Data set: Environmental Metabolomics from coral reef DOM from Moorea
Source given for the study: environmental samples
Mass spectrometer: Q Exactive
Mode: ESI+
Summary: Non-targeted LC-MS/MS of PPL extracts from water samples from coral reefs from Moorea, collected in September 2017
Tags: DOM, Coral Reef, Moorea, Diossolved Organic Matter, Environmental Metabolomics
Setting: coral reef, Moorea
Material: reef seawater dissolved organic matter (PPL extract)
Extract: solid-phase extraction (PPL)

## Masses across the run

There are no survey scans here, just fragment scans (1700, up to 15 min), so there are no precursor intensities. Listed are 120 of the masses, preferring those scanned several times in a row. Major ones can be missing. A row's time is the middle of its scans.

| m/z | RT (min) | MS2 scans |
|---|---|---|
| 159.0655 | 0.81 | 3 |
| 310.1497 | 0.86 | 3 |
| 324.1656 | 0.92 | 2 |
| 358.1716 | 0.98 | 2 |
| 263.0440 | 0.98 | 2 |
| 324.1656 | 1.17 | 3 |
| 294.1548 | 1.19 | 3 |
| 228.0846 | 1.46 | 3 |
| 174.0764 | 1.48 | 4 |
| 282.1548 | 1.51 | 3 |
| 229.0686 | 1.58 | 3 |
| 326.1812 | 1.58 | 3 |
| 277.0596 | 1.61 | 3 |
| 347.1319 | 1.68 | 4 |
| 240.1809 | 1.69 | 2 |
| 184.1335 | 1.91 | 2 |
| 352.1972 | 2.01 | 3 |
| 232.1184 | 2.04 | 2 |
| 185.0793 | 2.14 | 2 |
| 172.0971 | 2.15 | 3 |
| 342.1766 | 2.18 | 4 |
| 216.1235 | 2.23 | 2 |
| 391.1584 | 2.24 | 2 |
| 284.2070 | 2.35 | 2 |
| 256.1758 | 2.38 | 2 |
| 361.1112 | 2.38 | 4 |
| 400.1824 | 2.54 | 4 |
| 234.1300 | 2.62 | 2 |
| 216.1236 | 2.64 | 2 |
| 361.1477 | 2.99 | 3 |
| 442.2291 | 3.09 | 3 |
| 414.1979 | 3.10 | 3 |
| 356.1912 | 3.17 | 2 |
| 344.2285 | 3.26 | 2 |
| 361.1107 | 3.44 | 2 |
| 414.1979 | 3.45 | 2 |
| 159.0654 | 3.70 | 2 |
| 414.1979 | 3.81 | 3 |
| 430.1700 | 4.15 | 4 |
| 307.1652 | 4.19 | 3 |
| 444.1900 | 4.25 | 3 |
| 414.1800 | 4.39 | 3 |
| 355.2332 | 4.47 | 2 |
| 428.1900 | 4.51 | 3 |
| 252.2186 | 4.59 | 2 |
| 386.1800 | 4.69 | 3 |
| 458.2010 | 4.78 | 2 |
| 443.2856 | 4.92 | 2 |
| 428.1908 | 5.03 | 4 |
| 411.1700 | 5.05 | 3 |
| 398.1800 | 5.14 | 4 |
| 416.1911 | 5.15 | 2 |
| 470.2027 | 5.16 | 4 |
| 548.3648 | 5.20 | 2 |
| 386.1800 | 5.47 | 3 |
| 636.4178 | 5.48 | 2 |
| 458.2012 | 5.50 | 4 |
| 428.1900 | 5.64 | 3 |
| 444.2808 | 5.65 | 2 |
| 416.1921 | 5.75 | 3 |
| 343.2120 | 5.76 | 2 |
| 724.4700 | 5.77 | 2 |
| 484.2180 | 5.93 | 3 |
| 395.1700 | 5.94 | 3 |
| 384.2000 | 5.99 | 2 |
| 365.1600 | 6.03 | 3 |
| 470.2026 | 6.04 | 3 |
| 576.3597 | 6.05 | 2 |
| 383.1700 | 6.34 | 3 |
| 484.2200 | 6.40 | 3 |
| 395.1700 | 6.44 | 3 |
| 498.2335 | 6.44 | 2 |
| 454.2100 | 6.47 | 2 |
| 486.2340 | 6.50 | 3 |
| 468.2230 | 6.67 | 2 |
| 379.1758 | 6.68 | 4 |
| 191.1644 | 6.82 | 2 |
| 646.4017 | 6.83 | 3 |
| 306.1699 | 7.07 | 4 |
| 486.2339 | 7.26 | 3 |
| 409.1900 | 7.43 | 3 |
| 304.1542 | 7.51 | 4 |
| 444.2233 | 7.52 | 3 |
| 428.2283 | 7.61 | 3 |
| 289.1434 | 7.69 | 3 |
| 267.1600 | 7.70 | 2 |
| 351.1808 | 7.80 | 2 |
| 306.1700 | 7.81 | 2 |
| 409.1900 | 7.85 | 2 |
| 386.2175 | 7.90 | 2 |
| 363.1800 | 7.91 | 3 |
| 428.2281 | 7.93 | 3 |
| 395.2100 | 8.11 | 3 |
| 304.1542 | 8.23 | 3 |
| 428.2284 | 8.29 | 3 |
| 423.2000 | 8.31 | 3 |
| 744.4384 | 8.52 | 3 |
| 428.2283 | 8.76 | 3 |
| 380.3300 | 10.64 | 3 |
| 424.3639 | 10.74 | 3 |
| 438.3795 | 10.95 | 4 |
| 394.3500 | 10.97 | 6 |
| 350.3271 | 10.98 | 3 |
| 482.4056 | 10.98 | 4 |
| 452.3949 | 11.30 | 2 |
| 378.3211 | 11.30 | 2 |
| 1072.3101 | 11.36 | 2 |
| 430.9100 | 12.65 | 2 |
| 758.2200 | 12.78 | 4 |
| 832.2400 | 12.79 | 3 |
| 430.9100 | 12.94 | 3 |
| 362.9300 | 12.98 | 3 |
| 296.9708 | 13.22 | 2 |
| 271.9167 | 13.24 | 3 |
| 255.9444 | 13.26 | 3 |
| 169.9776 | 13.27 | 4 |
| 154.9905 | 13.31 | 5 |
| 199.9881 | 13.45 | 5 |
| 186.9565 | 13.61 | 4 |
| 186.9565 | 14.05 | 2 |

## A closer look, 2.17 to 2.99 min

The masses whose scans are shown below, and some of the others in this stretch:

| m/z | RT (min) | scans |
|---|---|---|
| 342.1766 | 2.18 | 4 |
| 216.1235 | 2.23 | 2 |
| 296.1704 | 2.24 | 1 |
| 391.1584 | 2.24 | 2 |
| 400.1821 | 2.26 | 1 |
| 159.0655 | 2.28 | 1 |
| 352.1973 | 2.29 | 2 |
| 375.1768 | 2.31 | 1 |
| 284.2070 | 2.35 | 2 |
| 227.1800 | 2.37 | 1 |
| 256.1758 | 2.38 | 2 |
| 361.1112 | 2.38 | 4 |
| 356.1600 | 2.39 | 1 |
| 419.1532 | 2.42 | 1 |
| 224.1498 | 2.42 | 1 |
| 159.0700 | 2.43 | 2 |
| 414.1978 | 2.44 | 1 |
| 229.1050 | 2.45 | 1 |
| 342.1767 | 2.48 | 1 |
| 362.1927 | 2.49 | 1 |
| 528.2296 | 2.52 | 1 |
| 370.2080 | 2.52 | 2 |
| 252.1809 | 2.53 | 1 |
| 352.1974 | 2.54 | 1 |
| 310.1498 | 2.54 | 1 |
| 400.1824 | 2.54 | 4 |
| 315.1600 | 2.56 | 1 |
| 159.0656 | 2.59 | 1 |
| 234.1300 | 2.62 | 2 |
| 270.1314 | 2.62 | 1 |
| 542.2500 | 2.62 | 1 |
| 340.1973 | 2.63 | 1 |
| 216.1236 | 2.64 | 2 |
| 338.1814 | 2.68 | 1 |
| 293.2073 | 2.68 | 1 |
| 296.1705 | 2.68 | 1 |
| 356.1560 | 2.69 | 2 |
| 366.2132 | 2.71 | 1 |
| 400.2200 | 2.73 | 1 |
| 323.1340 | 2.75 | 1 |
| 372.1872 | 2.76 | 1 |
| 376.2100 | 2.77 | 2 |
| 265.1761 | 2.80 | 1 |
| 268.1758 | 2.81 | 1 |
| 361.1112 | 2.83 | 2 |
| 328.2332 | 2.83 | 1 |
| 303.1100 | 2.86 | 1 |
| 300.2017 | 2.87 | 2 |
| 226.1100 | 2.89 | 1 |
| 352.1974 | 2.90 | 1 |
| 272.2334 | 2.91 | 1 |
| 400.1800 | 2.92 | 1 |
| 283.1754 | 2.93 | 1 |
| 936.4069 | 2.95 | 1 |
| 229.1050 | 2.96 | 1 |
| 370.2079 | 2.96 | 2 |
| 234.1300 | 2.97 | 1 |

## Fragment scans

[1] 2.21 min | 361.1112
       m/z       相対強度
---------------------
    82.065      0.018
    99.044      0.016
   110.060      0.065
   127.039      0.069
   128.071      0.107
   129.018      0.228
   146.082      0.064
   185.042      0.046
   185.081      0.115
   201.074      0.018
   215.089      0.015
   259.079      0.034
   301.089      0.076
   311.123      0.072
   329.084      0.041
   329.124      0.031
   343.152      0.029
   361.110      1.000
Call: Likely formula C13H22O10 ([M+Na]+, ion C13H22NaO10+). This ion alone may not settle the call. (p = 0.71).
Peaks: m/z 99.044 C5H7O2+; m/z 127.039 C6H7O3+; m/z 129.018 C5H5O4+; m/z 185.042 C6H10NaO5+; m/z 185.081 C9H13O4+; m/z 201.074 C7H14NaO5+; m/z 215.089 C8H16NaO5+; m/z 259.079 C9H16NaO7+; m/z 301.089 C11H18NaO8+ (C2H4O2 lost); m/z 329.084 C12H18NaO9+ (CH4O lost); m/z 361.110 precursor

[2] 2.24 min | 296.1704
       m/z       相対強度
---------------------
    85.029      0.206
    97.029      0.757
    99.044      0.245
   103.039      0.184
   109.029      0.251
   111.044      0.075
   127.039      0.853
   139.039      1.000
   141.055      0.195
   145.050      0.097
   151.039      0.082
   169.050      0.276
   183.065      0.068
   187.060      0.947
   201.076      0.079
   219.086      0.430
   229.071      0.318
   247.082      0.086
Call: Tentative composition C12H26NO7+. (p = 0.75).
Peaks: m/z 85.029 C4H5O2+; m/z 97.029 C5H5O2+; m/z 99.044 C5H7O2+; m/z 103.039 C4H7O3+; m/z 109.029 C6H5O2+; m/z 111.044 C6H7O2+; m/z 127.039 C6H7O3+; m/z 139.039 C7H7O3+; m/z 141.055 C7H9O3+; m/z 145.050 C6H9O4+; m/z 151.039 C8H7O3+; m/z 183.065 C9H11O4+; m/z 201.076 C9H13O5+; m/z 219.086 C9H15O6+

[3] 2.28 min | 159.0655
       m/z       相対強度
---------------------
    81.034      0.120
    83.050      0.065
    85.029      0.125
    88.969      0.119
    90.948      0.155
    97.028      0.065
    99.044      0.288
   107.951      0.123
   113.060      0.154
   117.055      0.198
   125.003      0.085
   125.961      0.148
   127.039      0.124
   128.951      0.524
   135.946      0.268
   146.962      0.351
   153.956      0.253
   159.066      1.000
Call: Likely formula C7H10O4 ([M+H]+, ion C7H11O4+).

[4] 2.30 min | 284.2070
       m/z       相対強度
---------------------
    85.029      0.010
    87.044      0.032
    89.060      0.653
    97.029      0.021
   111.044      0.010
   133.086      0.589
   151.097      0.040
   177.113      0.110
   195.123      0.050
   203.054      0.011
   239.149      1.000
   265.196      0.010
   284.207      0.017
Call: [M+NH4]+ of C12H26O6; best candidate, uncertain: 3,6,9,12,15-Pentaoxaheptadecan-1-ol, CCOCCOCCOCCOCCOCCO. (p = 0.55). Class: Organooxygen compounds.
Peaks: m/z 89.060 C4H9O2+; m/z 133.086 C6H13O3+; m/z 151.097 C6H15O4+; m/z 195.123 C8H19O5+ (C4H11NO lost); m/z 239.149 C10H23O6+ (C2H7N lost); m/z 284.207 precursor
Structure candidates for C12H26O6 [M+NH4]+, most likely first: 3,6,9,12,15-Pentaoxaheptadecan-1-ol, CCOCCOCCOCCOCCOCCO (0.55); something else (0.45)

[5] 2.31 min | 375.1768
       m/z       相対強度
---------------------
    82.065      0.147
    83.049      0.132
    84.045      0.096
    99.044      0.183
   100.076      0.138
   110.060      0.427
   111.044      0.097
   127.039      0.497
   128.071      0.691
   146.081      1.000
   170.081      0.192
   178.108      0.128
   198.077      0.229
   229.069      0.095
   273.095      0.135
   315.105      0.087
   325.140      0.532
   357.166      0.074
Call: Likely formula C16H26N2O8 ([M+H]+, ion C16H27N2O8+). (p = 0.85).
Peaks: m/z 82.065 C5H8N+; m/z 83.049 C5H7O+; m/z 84.045 C4H6NO+; m/z 99.044 C5H7O2+; m/z 100.076 C5H10NO+; m/z 110.060 C6H8NO+; m/z 111.044 C6H7O2+; m/z 127.039 C6H7O3+; m/z 128.071 C6H10NO2+; m/z 146.081 C6H12NO3+; m/z 170.081 C8H12NO3+; m/z 178.108 C7H16NO4+; m/z 198.077 C9H12NO4+; m/z 325.140 C15H21N2O6+; m/z 357.166 C16H25N2O7+ (H2O lost)

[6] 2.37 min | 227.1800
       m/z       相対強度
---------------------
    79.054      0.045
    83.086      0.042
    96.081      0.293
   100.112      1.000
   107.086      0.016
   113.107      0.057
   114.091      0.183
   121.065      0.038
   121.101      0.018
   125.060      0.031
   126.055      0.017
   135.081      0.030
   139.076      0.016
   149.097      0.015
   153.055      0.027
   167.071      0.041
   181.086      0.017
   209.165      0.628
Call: No annotation.

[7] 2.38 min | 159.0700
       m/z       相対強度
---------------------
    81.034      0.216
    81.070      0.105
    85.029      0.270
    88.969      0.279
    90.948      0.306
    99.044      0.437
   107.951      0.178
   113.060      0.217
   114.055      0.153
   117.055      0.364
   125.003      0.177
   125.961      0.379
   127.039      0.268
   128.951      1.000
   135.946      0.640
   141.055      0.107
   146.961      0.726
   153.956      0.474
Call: Likely inorganic or metal-containing ion. This scan alone may not settle the call. (p = 0.78)

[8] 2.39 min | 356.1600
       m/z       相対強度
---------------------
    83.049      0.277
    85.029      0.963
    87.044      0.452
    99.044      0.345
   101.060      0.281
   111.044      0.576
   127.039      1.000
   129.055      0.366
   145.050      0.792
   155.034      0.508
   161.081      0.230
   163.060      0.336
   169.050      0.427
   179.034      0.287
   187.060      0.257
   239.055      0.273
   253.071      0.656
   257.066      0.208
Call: By mass alone: 169.050 C8H9O4+, 163.060 C6H11O5+, 161.081 C7H13O4+, 155.034 C7H7O4+, 145.050 C6H9O4+, 129.055 C6H9O3+, 127.039 C6H7O3+, 111.044 C6H7O2+, 101.060 C5H9O2+, 99.044 C5H7O2+, 87.044 C4H7O2+, 85.029 C4H5O2+, 83.049 C5H7O+. Possible markers: 163.060 (hexose oxonium).

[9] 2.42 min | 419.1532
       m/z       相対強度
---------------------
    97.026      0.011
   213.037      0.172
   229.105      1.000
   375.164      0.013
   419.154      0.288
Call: Likely formula C16H28O11 ([M+Na]+, ion C16H28NaO11+). (p = 0.80).
Peaks: m/z 213.037 C7H10NaO6+; m/z 229.105 C9H18NaO5+; m/z 419.154 precursor

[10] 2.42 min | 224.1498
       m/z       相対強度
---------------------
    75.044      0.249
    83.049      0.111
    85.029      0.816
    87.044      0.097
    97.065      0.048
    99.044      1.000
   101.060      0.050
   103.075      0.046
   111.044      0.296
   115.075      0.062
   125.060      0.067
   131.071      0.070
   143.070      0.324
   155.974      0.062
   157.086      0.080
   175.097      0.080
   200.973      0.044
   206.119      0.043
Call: Likely formula C9H18O5 ([M+NH4]+, ion C9H22NO5+). (p = 0.99).
Peaks: m/z 75.044 C3H7O2+; m/z 83.049 C5H7O+; m/z 85.029 C4H5O2+; m/z 87.044 C4H7O2+; m/z 97.065 C6H9O+; m/z 99.044 C5H7O2+; m/z 101.060 C5H9O2+; m/z 103.075 C5H11O2+; m/z 111.044 C6H7O2+; m/z 115.075 C6H11O2+; m/z 125.060 C7H9O2+; m/z 131.071 C6H11O3+; m/z 143.070 C7H11O3+; m/z 157.086 C8H13O3+; m/z 175.097 C8H15O4+

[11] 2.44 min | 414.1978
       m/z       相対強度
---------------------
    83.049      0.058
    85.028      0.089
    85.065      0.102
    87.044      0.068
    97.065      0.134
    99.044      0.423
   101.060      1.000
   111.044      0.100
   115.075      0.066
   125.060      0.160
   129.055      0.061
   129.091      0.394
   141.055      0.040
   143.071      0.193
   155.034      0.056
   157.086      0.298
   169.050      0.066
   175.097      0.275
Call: Elutes with scan 9, and the two masses fit one molecule, C16H28O11, as [M+Na]+ there and [M+NH4]+ here. So this ion is probably C16H32NO11+.
Peaks: m/z 83.049 C5H7O+; m/z 85.028 C4H5O2+; m/z 85.065 C5H9O+; m/z 87.044 C4H7O2+; m/z 97.065 C6H9O+; m/z 99.044 C5H7O2+; m/z 101.060 C5H9O2+; m/z 111.044 C6H7O2+; m/z 115.075 C6H11O2+; m/z 125.060 C7H9O2+; m/z 129.055 C6H9O3+; m/z 129.091 C7H13O2+; m/z 141.055 C7H9O3+; m/z 143.071 C7H11O3+; m/z 155.034 C7H7O4+; m/z 157.086 C8H13O3+; m/z 169.050 C8H9O4+; m/z 175.097 C8H15O4+

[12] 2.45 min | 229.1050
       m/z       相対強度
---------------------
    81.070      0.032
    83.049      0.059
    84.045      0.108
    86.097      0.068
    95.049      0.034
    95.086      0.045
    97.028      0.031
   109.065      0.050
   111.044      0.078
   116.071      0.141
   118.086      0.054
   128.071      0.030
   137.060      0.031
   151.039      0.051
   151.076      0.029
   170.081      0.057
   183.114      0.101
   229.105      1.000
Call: Elutes with scan 10, and the two masses fit one molecule, C9H18O5, as [M+NH4]+ there and [M+Na]+ here. From this scan alone: By mass alone: 170.081 C8H12NO3+, 118.086 C5H12NO2+, 86.097 C5H12N+, 84.045 C4H6NO+. Possible markers: 86.097 (leucine or isoleucine immonium), 84.045 (glutamate or glutamine fragment).

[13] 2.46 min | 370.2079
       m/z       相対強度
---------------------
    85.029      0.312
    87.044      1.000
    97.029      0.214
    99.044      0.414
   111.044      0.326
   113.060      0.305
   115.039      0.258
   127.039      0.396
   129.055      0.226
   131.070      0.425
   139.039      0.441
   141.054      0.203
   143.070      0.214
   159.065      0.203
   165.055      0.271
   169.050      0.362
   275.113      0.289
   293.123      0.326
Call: Likely formula C15H28O9 ([M+NH4]+, ion C15H32NO9+). (p = 0.79).
Peaks: m/z 85.029 C4H5O2+; m/z 87.044 C4H7O2+; m/z 97.029 C5H5O2+; m/z 99.044 C5H7O2+; m/z 111.044 C6H7O2+; m/z 113.060 C6H9O2+; m/z 115.039 C5H7O3+; m/z 127.039 C6H7O3+; m/z 129.055 C6H9O3+; m/z 131.070 C6H11O3+; m/z 139.039 C7H7O3+; m/z 141.054 C7H9O3+; m/z 143.070 C7H11O3+; m/z 159.065 C7H11O4+; m/z 165.055 C9H9O3+; m/z 169.050 C8H9O4+; m/z 275.113 C12H19O7+; m/z 293.123 C12H21O8+

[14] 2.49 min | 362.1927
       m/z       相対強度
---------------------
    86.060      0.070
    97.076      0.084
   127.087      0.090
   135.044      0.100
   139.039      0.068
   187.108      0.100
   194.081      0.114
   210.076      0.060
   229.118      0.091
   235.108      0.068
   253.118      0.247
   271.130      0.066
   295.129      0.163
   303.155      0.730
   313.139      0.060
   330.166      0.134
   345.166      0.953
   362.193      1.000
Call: Ion formula C15H28N3O7+; adduct and structure open. (p = 0.95).
Peaks: m/z 86.060 C4H8NO+; m/z 97.076 C5H9N2+; m/z 127.087 C6H11N2O+; m/z 135.044 C8H7O2+; m/z 139.039 C7H7O3+; m/z 187.108 C8H15N2O3+; m/z 194.081 C10H12NO3+; m/z 229.118 C10H17N2O4+; m/z 235.108 C12H15N2O3+; m/z 253.118 C12H17N2O4+; m/z 271.130 C12H19N2O5+ (C3H9NO2 lost); m/z 295.129 C14H19N2O5+; m/z 303.155 C13H23N2O6+ (C2H5NO lost); m/z 330.166 C14H24N3O6+ (CH4O lost); m/z 345.166 C15H25N2O7+ (NH3 lost); m/z 362.193 precursor

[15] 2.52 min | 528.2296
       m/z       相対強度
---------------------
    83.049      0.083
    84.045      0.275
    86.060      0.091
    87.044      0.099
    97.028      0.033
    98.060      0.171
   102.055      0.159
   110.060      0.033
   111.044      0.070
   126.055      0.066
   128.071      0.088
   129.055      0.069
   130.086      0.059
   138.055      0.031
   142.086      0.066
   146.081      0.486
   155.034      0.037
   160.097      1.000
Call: Tentative composition C21H38NO14+. (p = 0.75). Class: Organooxygen compounds.
Peaks: m/z 83.049 C5H7O+; m/z 84.045 C4H6NO+; m/z 86.060 C4H8NO+; m/z 87.044 C4H7O2+; m/z 98.060 C5H8NO+; m/z 102.055 C4H8NO2+; m/z 111.044 C6H7O2+; m/z 126.055 C6H8NO2+; m/z 128.071 C6H10NO2+; m/z 129.055 C6H9O3+; m/z 130.086 C6H12NO2+; m/z 142.086 C7H12NO2+; m/z 146.081 C6H12NO3+; m/z 160.097 C7H14NO3+

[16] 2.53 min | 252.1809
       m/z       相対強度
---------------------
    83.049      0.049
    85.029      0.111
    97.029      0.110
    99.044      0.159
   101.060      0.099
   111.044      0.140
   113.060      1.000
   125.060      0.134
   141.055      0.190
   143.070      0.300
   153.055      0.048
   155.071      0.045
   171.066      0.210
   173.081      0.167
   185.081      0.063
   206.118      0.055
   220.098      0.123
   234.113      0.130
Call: Tentative composition C11H26NO5+. This ion alone may not settle the call. (p = 0.80).
Peaks: m/z 83.049 C5H7O+; m/z 85.029 C4H5O2+; m/z 97.029 C5H5O2+; m/z 99.044 C5H7O2+; m/z 101.060 C5H9O2+; m/z 111.044 C6H7O2+; m/z 113.060 C6H9O2+; m/z 125.060 C7H9O2+

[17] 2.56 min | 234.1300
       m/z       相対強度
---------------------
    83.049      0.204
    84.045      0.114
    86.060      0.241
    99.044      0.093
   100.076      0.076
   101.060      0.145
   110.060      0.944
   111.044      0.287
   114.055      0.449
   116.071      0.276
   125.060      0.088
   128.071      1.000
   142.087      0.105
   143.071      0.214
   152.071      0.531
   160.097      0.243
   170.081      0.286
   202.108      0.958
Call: Unknown.

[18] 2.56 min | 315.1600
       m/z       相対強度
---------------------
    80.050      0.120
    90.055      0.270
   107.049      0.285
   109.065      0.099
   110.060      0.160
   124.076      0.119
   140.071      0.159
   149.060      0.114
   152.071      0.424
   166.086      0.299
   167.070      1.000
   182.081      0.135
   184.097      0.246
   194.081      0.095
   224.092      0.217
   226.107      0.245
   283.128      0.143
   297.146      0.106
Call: By mass alone: 167.070 C9H11O3+, 166.086 C9H12NO2+, 152.071 C8H10NO2+, 140.071 C7H10NO2+, 124.076 C7H10NO+, 110.060 C6H8NO+, 109.065 C7H9O+, 107.049 C7H7O+, 90.055 C3H8NO2+, 80.050 C5H6N+.

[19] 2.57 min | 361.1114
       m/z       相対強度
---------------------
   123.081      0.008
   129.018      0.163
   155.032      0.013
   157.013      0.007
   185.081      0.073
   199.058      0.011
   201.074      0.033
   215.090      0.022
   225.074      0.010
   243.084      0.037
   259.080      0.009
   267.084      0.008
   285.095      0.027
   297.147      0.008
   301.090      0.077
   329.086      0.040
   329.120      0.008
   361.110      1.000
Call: Likely formula C13H22O10 ([M+Na]+, ion C13H22NaO10+). This scan alone may not settle the call. (p = 0.86).
Peaks: m/z 123.081 C8H11O+; m/z 129.018 C5H5O4+; m/z 155.032 C5H8NaO4+; m/z 157.013 C6H5O5+; m/z 185.081 C9H13O4+; m/z 199.058 C7H12NaO5+; m/z 201.074 C7H14NaO5+; m/z 215.090 C8H16NaO5+; m/z 225.074 C9H14NaO5+; m/z 243.084 C9H16NaO6+; m/z 259.080 C9H16NaO7+; m/z 267.084 C11H16NaO6+ (C2H6O4 lost); m/z 285.095 C11H18NaO7+ (C2H4O3 lost); m/z 301.090 C11H18NaO8+ (C2H4O2 lost); m/z 361.110 precursor

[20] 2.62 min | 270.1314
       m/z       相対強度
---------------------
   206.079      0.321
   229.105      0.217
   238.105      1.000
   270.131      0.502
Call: Tentative composition C11H21NNaO5+. (p = 0.62).
Peaks: m/z 229.105 C9H18NaO5+ (C2H3N lost); m/z 238.105 C10H17NNaO4+ (CH4O lost); m/z 270.131 precursor

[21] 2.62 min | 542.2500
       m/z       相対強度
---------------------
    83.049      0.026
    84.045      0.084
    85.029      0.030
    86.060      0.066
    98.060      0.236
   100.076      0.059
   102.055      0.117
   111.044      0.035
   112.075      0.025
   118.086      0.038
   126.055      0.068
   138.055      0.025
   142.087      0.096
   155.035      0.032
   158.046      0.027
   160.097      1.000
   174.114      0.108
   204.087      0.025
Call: By mass alone: 160.097 C7H14NO3+, 142.087 C7H12NO2+, 126.055 C6H8NO2+, 102.055 C4H8NO2+, 100.076 C5H10NO+, 98.060 C5H8NO+, 86.060 C4H8NO+, 84.045 C4H6NO+. Formula candidates: C28H36N3O8+, score 0.35.

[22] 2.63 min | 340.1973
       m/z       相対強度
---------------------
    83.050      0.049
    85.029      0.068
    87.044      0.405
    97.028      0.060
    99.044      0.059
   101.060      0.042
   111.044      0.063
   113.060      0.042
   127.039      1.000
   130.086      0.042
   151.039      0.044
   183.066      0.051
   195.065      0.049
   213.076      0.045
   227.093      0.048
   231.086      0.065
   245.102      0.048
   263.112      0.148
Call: Likely formula C14H26O8 ([M+NH4]+, ion C14H30NO8+). (p = 0.88).
Peaks: m/z 83.050 C5H7O+; m/z 85.029 C4H5O2+; m/z 87.044 C4H7O2+; m/z 97.028 C5H5O2+; m/z 99.044 C5H7O2+; m/z 101.060 C5H9O2+; m/z 111.044 C6H7O2+; m/z 113.060 C6H9O2+; m/z 127.039 C6H7O3+; m/z 151.039 C8H7O3+; m/z 183.066 C9H11O4+; m/z 227.093 C11H15O5+; m/z 245.102 C11H17O6+; m/z 263.112 C11H19O7+

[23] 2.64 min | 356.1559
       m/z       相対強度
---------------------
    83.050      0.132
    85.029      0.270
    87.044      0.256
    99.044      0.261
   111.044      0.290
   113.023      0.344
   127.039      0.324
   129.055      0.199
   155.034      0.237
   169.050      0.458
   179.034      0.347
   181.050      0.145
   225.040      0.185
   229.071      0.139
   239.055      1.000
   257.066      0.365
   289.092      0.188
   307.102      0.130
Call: Likely formula C13H22O10 ([M+NH4]+, ion C13H26NO10+). (p = 0.88).
Peaks: m/z 83.050 C5H7O+; m/z 85.029 C4H5O2+; m/z 87.044 C4H7O2+; m/z 99.044 C5H7O2+; m/z 111.044 C6H7O2+; m/z 113.023 C5H5O3+; m/z 127.039 C6H7O3+; m/z 129.055 C6H9O3+; m/z 155.034 C7H7O4+; m/z 169.050 C8H9O4+; m/z 179.034 C9H7O4+; m/z 181.050 C9H9O4+; m/z 225.040 C10H9O6+; m/z 229.071 C10H13O6+; m/z 239.055 C11H11O6+; m/z 257.066 C11H13O7+; m/z 289.092 C12H17O8+

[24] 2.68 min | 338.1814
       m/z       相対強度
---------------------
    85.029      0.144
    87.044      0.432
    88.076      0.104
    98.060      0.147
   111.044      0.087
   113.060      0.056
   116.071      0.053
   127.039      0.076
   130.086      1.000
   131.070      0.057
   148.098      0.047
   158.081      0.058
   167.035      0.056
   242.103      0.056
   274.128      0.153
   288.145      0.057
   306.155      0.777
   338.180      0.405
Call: Likely formula C14H27NO8 ([M+H]+, ion C14H28NO8+). This scan alone may not settle the call. (p = 0.82).
Peaks: m/z 85.029 C4H5O2+; m/z 87.044 C4H7O2+; m/z 88.076 C4H10NO+; m/z 98.060 C5H8NO+; m/z 111.044 C6H7O2+; m/z 113.060 C6H9O2+; m/z 116.071 C5H10NO2+; m/z 127.039 C6H7O3+; m/z 130.086 C6H12NO2+; m/z 131.070 C6H11O3+; m/z 148.098 C6H14NO3+; m/z 158.081 C7H12NO3+; m/z 167.035 C8H7O4+; m/z 242.103 C11H16NO5+; m/z 274.128 C12H20NO6+; m/z 288.145 C13H22NO6+; m/z 306.155 C13H24NO7+ (CH4O lost); m/z 338.180 precursor

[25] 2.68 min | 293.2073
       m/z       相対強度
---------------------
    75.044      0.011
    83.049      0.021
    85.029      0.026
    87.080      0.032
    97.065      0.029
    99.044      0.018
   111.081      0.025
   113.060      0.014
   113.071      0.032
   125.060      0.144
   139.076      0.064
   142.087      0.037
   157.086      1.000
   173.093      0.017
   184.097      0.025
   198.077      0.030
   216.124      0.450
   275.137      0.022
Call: Tentative composition C13H29N2O5+. This ion alone may not settle the call. (p = 0.63).
Peaks: m/z 125.060 C7H9O2+; m/z 139.076 C8H11O2+; m/z 157.086 C8H13O3+; m/z 216.124 C10H18NO4+

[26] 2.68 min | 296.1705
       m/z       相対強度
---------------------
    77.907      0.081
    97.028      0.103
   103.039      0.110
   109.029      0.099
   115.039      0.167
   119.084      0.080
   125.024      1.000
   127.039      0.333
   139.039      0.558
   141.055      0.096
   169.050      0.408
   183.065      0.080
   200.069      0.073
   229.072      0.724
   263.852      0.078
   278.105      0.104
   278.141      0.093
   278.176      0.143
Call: Tentative composition C12H26NO7+. This ion alone may not settle the call. (p = 0.70).
Peaks: m/z 97.028 C5H5O2+; m/z 103.039 C4H7O3+; m/z 109.029 C6H5O2+; m/z 115.039 C5H7O3+; m/z 125.024 C6H5O3+; m/z 127.039 C6H7O3+; m/z 139.039 C7H7O3+; m/z 141.055 C7H9O3+; m/z 183.065 C9H11O4+

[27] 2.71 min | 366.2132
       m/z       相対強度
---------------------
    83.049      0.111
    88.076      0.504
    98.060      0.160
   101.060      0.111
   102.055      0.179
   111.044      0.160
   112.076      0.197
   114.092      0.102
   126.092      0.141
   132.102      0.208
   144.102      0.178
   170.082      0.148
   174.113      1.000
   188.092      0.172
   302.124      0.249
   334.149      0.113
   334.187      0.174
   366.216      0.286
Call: [M+H]+ of C16H31NO8; a weak lead is COC1C(C)OC(OC2C(C)OC(O)C(O)C2N(C)C)C(OC)C1O or something close to it. (p = 0.50). Class: Organooxygen compounds.
Peaks: m/z 83.049 C5H7O+; m/z 88.076 C4H10NO+; m/z 98.060 C5H8NO+; m/z 101.060 C5H9O2+; m/z 102.055 C4H8NO2+; m/z 111.044 C6H7O2+; m/z 112.076 C6H10NO+; m/z 114.092 C6H12NO+; m/z 126.092 C7H12NO+; m/z 132.102 C6H14NO2+; m/z 144.102 C7H14NO2+; m/z 170.082 C8H12NO3+; m/z 174.113 C8H16NO3+; m/z 188.092 C8H14NO4+; m/z 334.187 C15H28NO7+ (CH4O lost); m/z 366.216 precursor

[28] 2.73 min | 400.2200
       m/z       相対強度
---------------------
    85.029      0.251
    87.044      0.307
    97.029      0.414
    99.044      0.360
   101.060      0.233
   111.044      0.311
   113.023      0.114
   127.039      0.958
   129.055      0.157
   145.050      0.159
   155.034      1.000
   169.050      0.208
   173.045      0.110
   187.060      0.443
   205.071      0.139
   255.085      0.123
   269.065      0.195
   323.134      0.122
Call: Tentative composition C16H34NO10+. (p = 0.79).
Peaks: m/z 85.029 C4H5O2+; m/z 87.044 C4H7O2+; m/z 97.029 C5H5O2+; m/z 99.044 C5H7O2+; m/z 101.060 C5H9O2+; m/z 111.044 C6H7O2+; m/z 113.023 C5H5O3+; m/z 127.039 C6H7O3+; m/z 129.055 C6H9O3+; m/z 145.050 C6H9O4+; m/z 155.034 C7H7O4+; m/z 169.050 C8H9O4+; m/z 173.045 C7H9O5+; m/z 187.060 C8H11O5+; m/z 205.071 C8H13O6+; m/z 323.134 C13H23O9+

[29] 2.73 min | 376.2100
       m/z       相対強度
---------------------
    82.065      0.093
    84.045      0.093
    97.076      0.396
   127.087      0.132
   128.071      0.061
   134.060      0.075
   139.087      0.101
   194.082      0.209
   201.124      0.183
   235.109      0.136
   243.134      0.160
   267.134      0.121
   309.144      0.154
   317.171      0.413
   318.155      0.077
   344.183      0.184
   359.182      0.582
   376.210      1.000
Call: Tentative composition C16H30N3O7+. (p = 0.84).
Peaks: m/z 82.065 C5H8N+; m/z 84.045 C4H6NO+; m/z 97.076 C5H9N2+; m/z 127.087 C6H11N2O+; m/z 128.071 C6H10NO2+; m/z 134.060 C8H8NO+; m/z 139.087 C7H11N2O+; m/z 194.082 C10H12NO3+; m/z 201.124 C9H17N2O3+; m/z 243.134 C11H19N2O4+; m/z 267.134 C13H19N2O4+; m/z 317.171 C14H25N2O6+ (C2H5NO lost); m/z 318.155 C14H24NO7+ (C2H6N2 lost); m/z 359.182 C16H27N2O7+ (NH3 lost); m/z 376.210 precursor

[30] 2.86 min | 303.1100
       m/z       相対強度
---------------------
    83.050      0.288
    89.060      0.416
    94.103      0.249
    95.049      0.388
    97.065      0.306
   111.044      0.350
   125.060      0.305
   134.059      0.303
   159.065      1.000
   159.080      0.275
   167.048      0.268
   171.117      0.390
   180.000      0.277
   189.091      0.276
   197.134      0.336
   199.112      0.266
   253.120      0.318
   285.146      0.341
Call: By mass alone: 171.117 C13H15+, 159.080 C11H11O+, 159.065 C7H11O4+, 125.060 C7H9O2+, 111.044 C6H7O2+, 97.065 C6H9O+, 95.049 C6H7O+, 89.060 C4H9O2+, 83.050 C5H7O+. Possible markers: 89.060 (polyethylene glycol unit). Formula candidates: C14H15N4O4+, score 0.08.

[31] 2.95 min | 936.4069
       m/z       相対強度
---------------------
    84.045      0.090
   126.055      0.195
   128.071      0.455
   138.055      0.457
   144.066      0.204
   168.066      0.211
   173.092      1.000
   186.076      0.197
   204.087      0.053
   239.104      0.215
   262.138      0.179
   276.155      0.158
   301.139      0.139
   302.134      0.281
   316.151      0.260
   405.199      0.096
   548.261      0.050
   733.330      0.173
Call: Ion C38H62N7O20+; neutral C38H61N7O20, RDBE 12; structure open.
Peaks: m/z 84.045 C4H6NO+; m/z 126.055 C6H8NO2+; m/z 128.071 C6H10NO2+; m/z 138.055 C7H8NO2+; m/z 144.066 C6H10NO3+; m/z 168.066 C8H10NO3+; m/z 173.092 C7H13N2O3+; m/z 186.076 C8H12NO4+; m/z 204.087 C8H14NO5+; m/z 276.155 C11H22N3O5+; m/z 405.199 C16H29N4O8+; m/z 548.261 C27H38N3O9+

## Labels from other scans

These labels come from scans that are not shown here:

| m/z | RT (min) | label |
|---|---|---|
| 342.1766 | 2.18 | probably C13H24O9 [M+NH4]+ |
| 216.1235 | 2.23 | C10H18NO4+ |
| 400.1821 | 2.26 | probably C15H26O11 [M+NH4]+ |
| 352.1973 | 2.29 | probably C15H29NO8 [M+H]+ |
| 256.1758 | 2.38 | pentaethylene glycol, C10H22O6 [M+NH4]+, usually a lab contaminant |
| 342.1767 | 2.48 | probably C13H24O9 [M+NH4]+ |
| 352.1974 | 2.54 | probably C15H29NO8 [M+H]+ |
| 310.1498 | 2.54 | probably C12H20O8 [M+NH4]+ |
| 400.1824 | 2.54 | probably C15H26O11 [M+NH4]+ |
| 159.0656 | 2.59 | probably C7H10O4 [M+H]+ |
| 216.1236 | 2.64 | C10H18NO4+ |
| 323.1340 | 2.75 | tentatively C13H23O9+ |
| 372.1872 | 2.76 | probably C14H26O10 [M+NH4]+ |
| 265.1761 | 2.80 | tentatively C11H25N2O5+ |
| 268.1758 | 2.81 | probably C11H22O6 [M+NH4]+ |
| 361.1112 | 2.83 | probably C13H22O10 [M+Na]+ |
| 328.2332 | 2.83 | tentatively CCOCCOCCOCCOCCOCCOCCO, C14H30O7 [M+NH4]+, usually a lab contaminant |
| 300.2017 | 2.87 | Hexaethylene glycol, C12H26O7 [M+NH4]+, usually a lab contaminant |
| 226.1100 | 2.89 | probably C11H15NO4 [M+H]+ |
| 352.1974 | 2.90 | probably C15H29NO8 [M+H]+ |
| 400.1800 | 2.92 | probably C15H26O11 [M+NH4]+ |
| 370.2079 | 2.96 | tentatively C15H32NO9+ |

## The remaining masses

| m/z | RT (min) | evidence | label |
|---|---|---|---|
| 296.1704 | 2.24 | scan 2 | tentatively C12H26NO7+ |
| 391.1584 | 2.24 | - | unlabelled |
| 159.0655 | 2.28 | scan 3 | probably C7H10O4 [M+H]+ |
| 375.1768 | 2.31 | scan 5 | probably C16H26N2O8 [M+H]+ |
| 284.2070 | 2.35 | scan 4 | tentatively 3,6,9,12,15-Pentaoxaheptadecan-1-ol, C12H26O6 [M+NH4]+, usually a lab contaminant |
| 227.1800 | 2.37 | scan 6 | unlabelled |
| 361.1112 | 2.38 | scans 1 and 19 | probably C13H22O10 [M+Na]+ |
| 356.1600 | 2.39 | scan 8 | unlabelled |
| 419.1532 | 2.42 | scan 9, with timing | probably [M+Na]+ of the molecule that gives 414.1978 (C16H28O11) |
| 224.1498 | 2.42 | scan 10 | probably C9H18O5 [M+NH4]+ |
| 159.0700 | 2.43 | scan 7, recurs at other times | probably an inorganic or metal-containing ion (perhaps background, or a peak's tail) |
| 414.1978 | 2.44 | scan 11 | probably C16H28O11 [M+NH4]+ |
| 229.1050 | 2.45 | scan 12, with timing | probably [M+Na]+ of the molecule that gives 224.1498 (C9H18O5) |
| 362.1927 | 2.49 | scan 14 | C15H28N3O7+ |
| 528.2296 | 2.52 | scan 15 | tentatively C21H38NO14+ |
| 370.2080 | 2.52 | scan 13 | probably C15H28O9 [M+NH4]+ |
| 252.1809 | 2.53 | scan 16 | tentatively C11H26NO5+ |
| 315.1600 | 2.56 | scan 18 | unlabelled |
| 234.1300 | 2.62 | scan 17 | unlabelled |
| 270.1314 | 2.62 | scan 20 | tentatively C11H21NNaO5+ |
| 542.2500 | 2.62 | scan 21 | unlabelled |
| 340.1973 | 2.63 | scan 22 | probably C14H26O8 [M+NH4]+ |
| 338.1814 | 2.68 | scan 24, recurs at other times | probably C14H27NO8 [M+H]+ (perhaps background, or a peak's tail) |
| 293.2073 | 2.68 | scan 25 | tentatively C13H29N2O5+ |
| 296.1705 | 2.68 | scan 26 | tentatively C12H26NO7+ |
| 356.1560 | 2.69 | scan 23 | probably C13H22O10 [M+NH4]+ |
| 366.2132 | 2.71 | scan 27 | tentatively COC1C(C)OC(OC2C(C)OC(O)C(O)C2N(C)C)C(OC)C1O or an isomer, C16H31NO8 [M+H]+ |
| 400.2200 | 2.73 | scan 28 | tentatively C16H34NO10+ |
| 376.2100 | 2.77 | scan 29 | tentatively C16H30N3O7+ |
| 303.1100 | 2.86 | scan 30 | unlabelled |
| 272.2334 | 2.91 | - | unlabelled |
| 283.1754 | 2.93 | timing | probably [M+H]+ of the molecule that gives 300.2017 (Hexaethylene glycol), usually a lab contaminant |
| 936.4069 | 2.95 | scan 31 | C38H62N7O20+ |
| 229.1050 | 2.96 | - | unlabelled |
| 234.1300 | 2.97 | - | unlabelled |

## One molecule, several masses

- At 2.42 min, 2 masses probably come from one molecule, C9H18O5: 224.1498 [M+NH4]+ and 229.1050 [M+Na]+.
- At 2.44 min, 2 masses probably come from one molecule, C16H28O11: 414.1978 [M+NH4]+ and 419.1532 [M+Na]+.
- At 2.87 min, 2 masses probably come from one molecule, Hexaethylene glycol (C12H26O7), usually a lab contaminant: 300.2017 [M+NH4]+ and 283.1754 [M+H]+.